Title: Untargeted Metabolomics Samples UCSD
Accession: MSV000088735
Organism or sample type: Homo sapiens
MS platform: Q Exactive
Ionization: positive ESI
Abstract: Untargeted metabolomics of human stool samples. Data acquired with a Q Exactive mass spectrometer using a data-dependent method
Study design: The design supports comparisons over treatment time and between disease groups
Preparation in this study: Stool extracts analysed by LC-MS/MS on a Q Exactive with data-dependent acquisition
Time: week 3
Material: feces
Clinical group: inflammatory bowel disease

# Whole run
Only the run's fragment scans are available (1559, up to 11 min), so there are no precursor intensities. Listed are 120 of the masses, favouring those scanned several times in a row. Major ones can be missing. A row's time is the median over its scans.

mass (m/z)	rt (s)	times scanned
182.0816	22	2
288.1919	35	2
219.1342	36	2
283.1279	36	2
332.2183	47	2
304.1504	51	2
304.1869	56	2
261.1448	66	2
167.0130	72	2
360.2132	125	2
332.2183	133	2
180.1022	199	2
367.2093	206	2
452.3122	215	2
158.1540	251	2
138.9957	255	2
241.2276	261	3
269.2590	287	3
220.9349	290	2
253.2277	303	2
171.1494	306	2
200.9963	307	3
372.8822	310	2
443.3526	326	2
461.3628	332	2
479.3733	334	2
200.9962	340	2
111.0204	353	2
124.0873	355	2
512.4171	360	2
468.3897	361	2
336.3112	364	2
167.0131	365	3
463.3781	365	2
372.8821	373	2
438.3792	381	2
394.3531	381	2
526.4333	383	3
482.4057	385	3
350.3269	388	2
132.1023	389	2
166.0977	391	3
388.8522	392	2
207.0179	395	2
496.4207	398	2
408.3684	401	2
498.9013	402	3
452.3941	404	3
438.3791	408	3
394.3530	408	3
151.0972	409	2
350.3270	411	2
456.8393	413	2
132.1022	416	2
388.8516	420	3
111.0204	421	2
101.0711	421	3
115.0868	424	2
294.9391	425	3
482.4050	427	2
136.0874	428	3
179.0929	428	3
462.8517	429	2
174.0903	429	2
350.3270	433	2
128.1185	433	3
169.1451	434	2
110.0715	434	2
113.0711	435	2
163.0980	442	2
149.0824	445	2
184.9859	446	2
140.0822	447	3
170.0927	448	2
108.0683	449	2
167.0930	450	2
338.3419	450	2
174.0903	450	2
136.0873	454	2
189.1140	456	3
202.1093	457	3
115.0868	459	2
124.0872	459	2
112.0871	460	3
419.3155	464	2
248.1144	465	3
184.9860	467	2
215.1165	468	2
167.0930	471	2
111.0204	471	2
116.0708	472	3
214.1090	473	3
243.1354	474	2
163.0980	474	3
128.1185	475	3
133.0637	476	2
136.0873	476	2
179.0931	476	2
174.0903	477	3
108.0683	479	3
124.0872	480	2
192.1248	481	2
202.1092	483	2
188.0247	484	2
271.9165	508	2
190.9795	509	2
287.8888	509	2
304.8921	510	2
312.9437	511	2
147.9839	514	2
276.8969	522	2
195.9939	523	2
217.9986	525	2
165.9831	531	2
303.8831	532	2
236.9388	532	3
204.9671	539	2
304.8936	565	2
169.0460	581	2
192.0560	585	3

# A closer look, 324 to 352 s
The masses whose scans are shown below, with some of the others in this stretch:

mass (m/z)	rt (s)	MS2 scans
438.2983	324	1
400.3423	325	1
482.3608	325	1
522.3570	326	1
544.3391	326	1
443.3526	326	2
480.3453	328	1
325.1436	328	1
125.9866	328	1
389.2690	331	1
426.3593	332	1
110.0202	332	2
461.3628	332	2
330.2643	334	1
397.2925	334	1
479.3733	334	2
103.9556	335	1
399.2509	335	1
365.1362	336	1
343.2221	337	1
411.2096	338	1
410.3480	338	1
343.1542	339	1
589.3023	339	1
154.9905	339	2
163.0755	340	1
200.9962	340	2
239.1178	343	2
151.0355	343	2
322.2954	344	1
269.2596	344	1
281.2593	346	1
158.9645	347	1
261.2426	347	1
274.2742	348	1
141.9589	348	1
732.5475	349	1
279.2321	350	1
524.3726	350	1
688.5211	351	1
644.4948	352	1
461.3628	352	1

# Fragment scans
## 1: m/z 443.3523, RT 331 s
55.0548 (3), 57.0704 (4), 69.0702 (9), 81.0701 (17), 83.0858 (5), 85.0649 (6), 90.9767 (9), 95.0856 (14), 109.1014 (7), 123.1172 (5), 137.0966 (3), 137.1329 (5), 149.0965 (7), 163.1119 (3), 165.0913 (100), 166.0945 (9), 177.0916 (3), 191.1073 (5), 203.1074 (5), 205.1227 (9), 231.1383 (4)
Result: Ion C29H47O3+, likely [M+H]+ of C29H46O3; structure open. Estimated probability 0.79. Likely class: Prenol lipids.
Annotated peaks:
69.0702 = C5H9+
81.0701 = C6H9+
83.0858 = C6H11+
85.0649 = C5H9O+
95.0856 = C7H11+
109.1014 = C8H13+
123.1172 = C9H15+
137.1329 = C10H17+
149.0965 = C10H13O+
165.0913 = C10H13O2+
191.1073 = C12H15O2+
203.1074 = C13H15O2+
205.1227 = C13H17O2+
Possible structures for C29H46O3 [M+H]+ (probability):
CC(C)=CCCC(C)=CCCC(C)=CCCC(C)(O)CCc1c(C)c(O)c(C)c(C)c1O (0.17)
CC(C)=CCCC(C)=CCCC(C)=CCCC(C)(O)CCc1c(C)c(C)c(O)c(O)c1C (0.05)
none of these (0.78)

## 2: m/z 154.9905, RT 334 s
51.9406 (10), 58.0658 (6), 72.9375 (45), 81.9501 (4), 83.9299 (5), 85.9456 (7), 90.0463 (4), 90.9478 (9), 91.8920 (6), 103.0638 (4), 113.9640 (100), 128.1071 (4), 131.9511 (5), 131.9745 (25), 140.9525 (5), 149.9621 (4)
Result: Likely inorganic or metal-containing ion. Estimated probability 0.80.

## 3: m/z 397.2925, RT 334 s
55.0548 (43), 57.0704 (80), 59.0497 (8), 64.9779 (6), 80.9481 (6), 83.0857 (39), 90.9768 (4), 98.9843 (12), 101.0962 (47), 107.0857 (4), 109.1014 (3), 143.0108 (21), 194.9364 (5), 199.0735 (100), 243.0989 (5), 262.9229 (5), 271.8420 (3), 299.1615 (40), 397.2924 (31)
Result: Fragments with one fitting formula: 101.0962 C6H13O+, 83.0857 C6H11+, 59.0497 C3H7O+, 57.0704 C4H9+, 55.0548 C4H7+. Ranked ion formulas (unconfirmed): C21H42NaO5+ 0.15. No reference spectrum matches.

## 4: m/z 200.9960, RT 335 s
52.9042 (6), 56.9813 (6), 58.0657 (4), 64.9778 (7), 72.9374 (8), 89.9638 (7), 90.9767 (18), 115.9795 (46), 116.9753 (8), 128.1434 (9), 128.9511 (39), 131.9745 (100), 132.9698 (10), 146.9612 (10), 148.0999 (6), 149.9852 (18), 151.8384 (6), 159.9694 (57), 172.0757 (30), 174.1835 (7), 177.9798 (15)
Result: Likely inorganic or metal-containing ion. Estimated probability 0.80.

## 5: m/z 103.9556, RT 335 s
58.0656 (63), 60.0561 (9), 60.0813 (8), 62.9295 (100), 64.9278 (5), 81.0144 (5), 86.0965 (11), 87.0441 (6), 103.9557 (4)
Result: No formula scored well. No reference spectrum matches.

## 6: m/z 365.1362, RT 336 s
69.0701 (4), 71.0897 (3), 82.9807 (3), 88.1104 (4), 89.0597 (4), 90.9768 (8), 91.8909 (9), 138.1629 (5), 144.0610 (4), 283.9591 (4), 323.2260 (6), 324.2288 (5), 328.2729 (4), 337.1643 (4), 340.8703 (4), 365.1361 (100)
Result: Best ion formula, uncertain: C20H22NaO5+. This scan alone may not settle the call.

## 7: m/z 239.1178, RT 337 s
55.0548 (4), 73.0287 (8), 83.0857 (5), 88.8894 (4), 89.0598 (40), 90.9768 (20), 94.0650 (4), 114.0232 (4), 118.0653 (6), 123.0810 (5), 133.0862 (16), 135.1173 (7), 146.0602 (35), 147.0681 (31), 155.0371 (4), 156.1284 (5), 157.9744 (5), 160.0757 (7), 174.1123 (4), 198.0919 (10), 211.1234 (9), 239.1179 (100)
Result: Best ion formula, uncertain: C15H15N2O+. This spectrum alone may not be enough to confirm it. Estimated probability 0.84.
Annotated peaks:
55.0548 = C4H7+
94.0650 = C6H8N+
118.0653 = C8H8N+
123.0810 = C8H11O+
146.0602 = C9H8NO+ loss of C6H7N
147.0681 = C9H9NO+•
160.0757 = C10H10NO+ loss of C5H5N
198.0919 = C13H12NO+ loss of C2H3N
211.1234 = C14H15N2+ loss of CO
239.1179 = C15H15N2O+ precursor

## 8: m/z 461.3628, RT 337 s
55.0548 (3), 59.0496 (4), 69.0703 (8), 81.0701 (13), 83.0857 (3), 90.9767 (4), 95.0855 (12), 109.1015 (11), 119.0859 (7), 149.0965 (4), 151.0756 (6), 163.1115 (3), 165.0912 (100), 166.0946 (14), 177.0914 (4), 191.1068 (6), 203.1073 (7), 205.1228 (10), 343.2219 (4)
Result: Tentatively 13'-carboxy-alpha-tocopherol, Cc1c(C)c2c(c(C)c1O)CCC(C)(CCCC(C)CCCC(C)CCCC(C)C(=O)O)O2 or a related isomer (C29H48O4, [M+H]+). Estimated probability 0.52.
Annotated peaks:
59.0496 = C3H7O+
69.0703 = C5H9+
81.0701 = C6H9+
95.0855 = C7H11+
109.1015 = C8H13+
119.0859 = C9H11+
151.0756 = C9H11O2+
165.0912 = C10H13O2+
177.0914 = C11H13O2+
191.1068 = C12H15O2+
203.1073 = C13H15O2+
205.1228 = C13H17O2+

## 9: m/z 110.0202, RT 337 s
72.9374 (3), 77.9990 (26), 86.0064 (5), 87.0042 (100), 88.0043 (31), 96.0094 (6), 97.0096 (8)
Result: Likely inorganic or metal-containing ion. Estimated probability 0.91.

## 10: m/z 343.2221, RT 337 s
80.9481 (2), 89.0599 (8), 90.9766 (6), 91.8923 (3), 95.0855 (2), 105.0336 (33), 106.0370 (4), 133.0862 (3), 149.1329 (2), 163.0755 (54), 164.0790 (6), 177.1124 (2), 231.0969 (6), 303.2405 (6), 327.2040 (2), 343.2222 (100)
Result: Fragments with one fitting formula: 133.0862 C6H13O3+, 89.0599 C4H9O2+. No formula scored well. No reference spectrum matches.

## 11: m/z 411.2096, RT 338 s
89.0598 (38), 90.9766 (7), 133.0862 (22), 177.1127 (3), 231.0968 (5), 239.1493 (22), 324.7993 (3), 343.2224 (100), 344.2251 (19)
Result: Fragments with one fitting formula: 133.0862 C6H13O3+, 89.0598 C4H9O2+. Possible markers: 133.0862 (polyethylene glycol unit), 89.0598 (polyethylene glycol unit). No formula scored well. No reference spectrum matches.

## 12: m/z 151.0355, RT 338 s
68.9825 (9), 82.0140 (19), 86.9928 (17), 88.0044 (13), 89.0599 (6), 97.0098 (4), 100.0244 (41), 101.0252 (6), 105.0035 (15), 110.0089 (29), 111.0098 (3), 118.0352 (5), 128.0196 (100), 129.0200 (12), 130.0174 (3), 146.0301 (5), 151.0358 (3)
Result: Likely magnesium adduct ion: MgC5H7N2O2+. Estimated probability 0.79.

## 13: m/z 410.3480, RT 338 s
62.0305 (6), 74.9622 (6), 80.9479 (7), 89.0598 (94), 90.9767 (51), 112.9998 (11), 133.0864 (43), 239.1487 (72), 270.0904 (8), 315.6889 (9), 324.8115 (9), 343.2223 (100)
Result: Ion C21H48NO6+, likely [M+NH4]+ of C21H44O6; structure open. Estimated probability 0.88. Likely class: Organooxygen compounds.
Annotated peaks:
239.1487 = C10H23O6+
Possible structures for C21H44O6 [M+NH4]+ (probability):
2-[2-[2-[2-(2-undecoxyethoxy)ethoxy]ethoxy]ethoxy]ethanol, CCCCCCCCCCCOCCOCCOCCOCCOCCO (0.43)
CCCCCCCCCC(C)OCCOCCOCCOCCOCCO (0.15)
CCCCCCCC(C)CCOCCOCCOCCOCCOCCO (0.07)
none of these (0.35)

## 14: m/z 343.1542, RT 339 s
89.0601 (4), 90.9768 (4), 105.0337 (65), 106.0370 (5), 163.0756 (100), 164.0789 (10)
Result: Tentatively Di(propylene glycol) dibenzoate, CC(COCC(C)OC(=O)c1ccccc1)OC(=O)c1ccccc1 (C20H22O5, [M+H]+). Estimated probability 0.60.
Annotated peaks:
105.0337 = C7H5O+
163.0756 = C10H11O2+
Possible structures for C20H22O5 [M+H]+ (probability):
Di(propylene glycol) dibenzoate, CC(COCC(C)OC(=O)c1ccccc1)OC(=O)c1ccccc1 (0.60)
2-(2-benzoyloxypropoxy)propyl benzoate, CC(COC(=O)c1ccccc1)OCC(C)OC(=O)c1ccccc1 (0.11)
3-(3-benzoyloxypropoxy)propyl benzoate, O=C(OCCCOCCCOC(=O)c1ccccc1)c1ccccc1 (0.10)
2-(1-benzoyloxypropan-2-yloxy)propyl benzoate, CC(COC(=O)c1ccccc1)OC(C)COC(=O)c1ccccc1 (0.09)
none of these (0.10)

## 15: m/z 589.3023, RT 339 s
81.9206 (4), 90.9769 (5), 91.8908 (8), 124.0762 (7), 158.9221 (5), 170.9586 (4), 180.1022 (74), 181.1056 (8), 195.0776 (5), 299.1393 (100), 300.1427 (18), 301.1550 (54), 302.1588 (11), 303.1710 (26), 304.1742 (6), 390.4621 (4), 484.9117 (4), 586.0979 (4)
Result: Tentatively C=CC1=C(C)C(Cc2[nH]c(Cc3[nH]c(C=C4NC(=O)C(C)=C4CC)c(C)c3CCC(=O)O)c(CCC(=O)O)c2C)NC1=O or a related isomer (C33H40N4O6, [M+H]+). Estimated probability 0.51.
Annotated peaks:
124.0762 = C7H10NO+
180.1022 = C10H14NO2+
195.0776 = C9H11N2O3+
299.1393 = C17H19N2O3+
301.1550 = C17H21N2O3+
303.1710 = C17H23N2O3+

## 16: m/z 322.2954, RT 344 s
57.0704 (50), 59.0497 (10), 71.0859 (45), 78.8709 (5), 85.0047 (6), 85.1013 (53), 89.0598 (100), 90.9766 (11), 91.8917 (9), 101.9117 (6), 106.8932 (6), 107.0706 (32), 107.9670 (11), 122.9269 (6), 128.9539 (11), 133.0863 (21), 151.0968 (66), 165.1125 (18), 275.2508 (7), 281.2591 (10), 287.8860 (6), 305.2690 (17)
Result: Ion C17H40NO4+, likely [M+NH4]+ of C17H36O4; structure open. Estimated probability 0.93. Likely class: Organooxygen compounds.
Annotated peaks:
57.0704 = C4H9+
59.0497 = C3H7O+
71.0859 = C5H11+
85.1013 = C6H13+
107.0706 = C4H11O3+
151.0968 = C6H15O4+
165.1125 = C7H17O4+
305.2690 = C17H37O4+ loss of NH3

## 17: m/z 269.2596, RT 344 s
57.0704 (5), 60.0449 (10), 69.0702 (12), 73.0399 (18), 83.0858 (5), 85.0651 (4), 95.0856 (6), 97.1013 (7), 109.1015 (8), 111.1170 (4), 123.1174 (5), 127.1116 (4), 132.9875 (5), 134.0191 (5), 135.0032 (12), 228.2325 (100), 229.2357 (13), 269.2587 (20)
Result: Fragments with one fitting formula: 109.1015 C8H13+, 97.1013 C7H13+, 95.0856 C7H11+, 73.0399 C2H5N2O+, 69.0702 C5H9+, 60.0449 C2H6NO+, 57.0704 C4H9+. Ranked ion formulas (unconfirmed): C16H33N2O+ 0.17. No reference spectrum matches.

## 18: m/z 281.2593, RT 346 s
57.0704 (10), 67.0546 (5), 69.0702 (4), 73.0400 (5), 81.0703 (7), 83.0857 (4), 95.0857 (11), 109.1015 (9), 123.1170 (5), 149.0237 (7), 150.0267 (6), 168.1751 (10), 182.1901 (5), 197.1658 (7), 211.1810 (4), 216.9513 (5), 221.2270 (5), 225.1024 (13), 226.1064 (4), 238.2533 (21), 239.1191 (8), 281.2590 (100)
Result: Precursor loses HNCO to 238.2533. Fragments with one fitting formula: 168.1751 C11H22N+, 123.1170 C9H15+, 109.1015 C8H13+, 95.0857 C7H11+, 83.0857 C6H11+, 81.0703 C6H9+, 73.0400 C2H5N2O+, 69.0702 C5H9+, 67.0546 C5H7+, 57.0704 C4H9+. No formula scored well. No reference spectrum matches.

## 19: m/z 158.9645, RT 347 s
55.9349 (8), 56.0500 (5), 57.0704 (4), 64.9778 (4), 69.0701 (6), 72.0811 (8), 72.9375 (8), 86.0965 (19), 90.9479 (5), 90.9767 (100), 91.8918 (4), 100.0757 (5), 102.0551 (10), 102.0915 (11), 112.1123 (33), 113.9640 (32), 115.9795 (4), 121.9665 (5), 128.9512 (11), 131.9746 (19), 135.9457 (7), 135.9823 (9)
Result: Likely salt cluster ion. Estimated probability 0.80.

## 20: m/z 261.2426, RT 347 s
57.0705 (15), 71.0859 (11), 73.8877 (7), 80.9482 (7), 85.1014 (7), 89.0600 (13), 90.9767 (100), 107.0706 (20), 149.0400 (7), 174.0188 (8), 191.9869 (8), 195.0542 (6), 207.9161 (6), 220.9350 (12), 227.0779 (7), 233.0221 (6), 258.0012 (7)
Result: Best ion formula, uncertain: C15H33O3+. Some main peaks are unassigned, so the spectrum may be mixed.

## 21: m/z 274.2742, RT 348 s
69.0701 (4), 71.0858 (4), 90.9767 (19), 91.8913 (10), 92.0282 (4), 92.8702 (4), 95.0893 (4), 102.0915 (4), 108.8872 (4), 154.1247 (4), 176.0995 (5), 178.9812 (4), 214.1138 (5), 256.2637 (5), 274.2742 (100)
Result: Ion C16H36NO2+, likely [M+H]+ of C16H35NO2; structure open.

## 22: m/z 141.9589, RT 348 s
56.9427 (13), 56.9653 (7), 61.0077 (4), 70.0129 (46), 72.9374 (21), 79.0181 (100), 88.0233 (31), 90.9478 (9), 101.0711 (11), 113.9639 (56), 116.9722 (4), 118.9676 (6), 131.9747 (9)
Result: Likely inorganic or metal-containing ion. Estimated probability 0.80.

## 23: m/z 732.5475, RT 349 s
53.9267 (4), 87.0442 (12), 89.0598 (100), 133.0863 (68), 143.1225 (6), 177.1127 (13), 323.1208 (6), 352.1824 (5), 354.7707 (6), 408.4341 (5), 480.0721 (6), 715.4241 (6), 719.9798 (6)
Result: Tentatively CCCCCCCCCCCCOCCOCCOCCOCCOCCOCCOCCOCCOCCOCCOCCOCCO or a related isomer (C36H74O13, [M+NH4]+). Estimated probability 0.57.
Annotated peaks:
87.0442 = C4H7O2+
89.0598 = C4H9O2+
133.0863 = C6H13O3+
177.1127 = C8H17O4+

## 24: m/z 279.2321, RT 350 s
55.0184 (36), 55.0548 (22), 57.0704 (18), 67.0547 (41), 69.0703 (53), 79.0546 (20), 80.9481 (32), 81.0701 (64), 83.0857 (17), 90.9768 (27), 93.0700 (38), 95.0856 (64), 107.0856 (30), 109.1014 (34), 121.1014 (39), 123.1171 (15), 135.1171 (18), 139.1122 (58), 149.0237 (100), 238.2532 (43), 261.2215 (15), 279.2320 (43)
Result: Composition C18H31O2+; not identified further. Estimated probability 1.00.
Annotated peaks:
55.0184 = C3H3O+
55.0548 = C4H7+
57.0704 = C4H9+
67.0547 = C5H7+
69.0703 = C5H9+
79.0546 = C6H7+
81.0701 = C6H9+
83.0857 = C6H11+
93.0700 = C7H9+
95.0856 = C7H11+
107.0856 = C8H11+
109.1014 = C8H13+
121.1014 = C9H13+
123.1171 = C9H15+
135.1171 = C10H15+
139.1122 = C9H15O+
261.2215 = C18H29O+ loss of H2O
279.2320 = C18H31O2+ precursor

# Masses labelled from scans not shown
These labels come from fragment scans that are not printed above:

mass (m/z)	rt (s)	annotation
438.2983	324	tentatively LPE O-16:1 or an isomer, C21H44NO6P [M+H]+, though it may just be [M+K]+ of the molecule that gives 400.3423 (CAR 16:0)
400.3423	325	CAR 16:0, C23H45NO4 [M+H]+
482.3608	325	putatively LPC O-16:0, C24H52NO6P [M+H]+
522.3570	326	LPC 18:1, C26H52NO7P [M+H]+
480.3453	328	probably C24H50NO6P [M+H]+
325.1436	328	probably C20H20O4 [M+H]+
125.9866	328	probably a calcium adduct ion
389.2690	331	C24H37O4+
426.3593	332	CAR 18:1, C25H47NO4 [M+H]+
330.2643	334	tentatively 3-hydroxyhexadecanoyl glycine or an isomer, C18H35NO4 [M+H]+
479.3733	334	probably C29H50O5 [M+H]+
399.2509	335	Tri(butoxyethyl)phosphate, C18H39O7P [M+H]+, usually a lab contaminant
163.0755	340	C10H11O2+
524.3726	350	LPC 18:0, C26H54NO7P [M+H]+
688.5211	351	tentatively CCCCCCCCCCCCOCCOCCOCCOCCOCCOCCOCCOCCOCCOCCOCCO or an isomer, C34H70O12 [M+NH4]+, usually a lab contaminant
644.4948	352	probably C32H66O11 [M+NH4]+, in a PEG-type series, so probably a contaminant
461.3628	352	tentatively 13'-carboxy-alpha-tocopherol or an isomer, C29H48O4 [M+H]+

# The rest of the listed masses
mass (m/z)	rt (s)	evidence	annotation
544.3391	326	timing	probably [M+Na]+ of the molecule that gives 522.3570 (LPC 18:1)
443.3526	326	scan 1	probably C29H46O3 [M+H]+
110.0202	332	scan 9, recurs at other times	probably an inorganic or metal-containing ion (perhaps background, or a peak's tail)
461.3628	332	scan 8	tentatively 13'-carboxy-alpha-tocopherol or an isomer, C29H48O4 [M+H]+
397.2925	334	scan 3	no label
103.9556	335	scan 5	no label
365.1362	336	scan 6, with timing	probably [M+Na]+ of the molecule that gives 343.1542 (tentatively Di(propylene glycol) dibenzoate), usually a lab contaminant
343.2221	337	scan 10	no label
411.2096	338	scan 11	no label
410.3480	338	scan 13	probably C21H44O6 [M+NH4]+
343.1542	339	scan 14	tentatively Di(propylene glycol) dibenzoate, C20H22O5 [M+H]+, usually a lab contaminant
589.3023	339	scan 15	tentatively C=CC1=C(C)C(Cc2[nH]c(Cc3[nH]c(C=C4NC(=O)C(C)=C4CC)c(C)c3CCC(=O)O)c(CCC(=O)O)c2C)NC1=O or an isomer, C33H40N4O6 [M+H]+
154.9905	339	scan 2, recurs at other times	probably an inorganic or metal-containing ion (perhaps background, or a peak's tail)
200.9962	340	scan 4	probably an inorganic or metal-containing ion
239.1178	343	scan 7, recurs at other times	tentatively C15H15N2O+ (perhaps background, or a peak's tail)
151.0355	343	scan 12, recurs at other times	probably a magnesium adduct ion (perhaps background, or a peak's tail)
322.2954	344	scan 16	probably C17H36O4 [M+NH4]+
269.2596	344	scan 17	no label
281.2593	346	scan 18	no label
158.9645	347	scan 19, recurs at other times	probably a salt cluster ion (perhaps background, or a peak's tail)
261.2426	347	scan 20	tentatively C15H33O3+ (the spectrum may be mixed)
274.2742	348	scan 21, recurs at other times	probably C16H35NO2 [M+H]+ (perhaps background, or a peak's tail)
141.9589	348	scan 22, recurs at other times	probably an inorganic or metal-containing ion (perhaps background, or a peak's tail)
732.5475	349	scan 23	tentatively CCCCCCCCCCCCOCCOCCOCCOCCOCCOCCOCCOCCOCCOCCOCCOCCO or an isomer, C36H74O13 [M+NH4]+, usually a lab contaminant
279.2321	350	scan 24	C18H31O2+

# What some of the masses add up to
- At 326 s, 2 masses probably come from one molecule, LPC 18:1 (C26H52NO7P): 522.3570 [M+H]+ and 544.3391 [M+Na]+.
- At 339 s, 2 masses probably come from one molecule, tentatively Di(propylene glycol) dibenzoate (C20H22O5), usually a lab contaminant: 343.1542 [M+H]+ and 365.1362 [M+Na]+.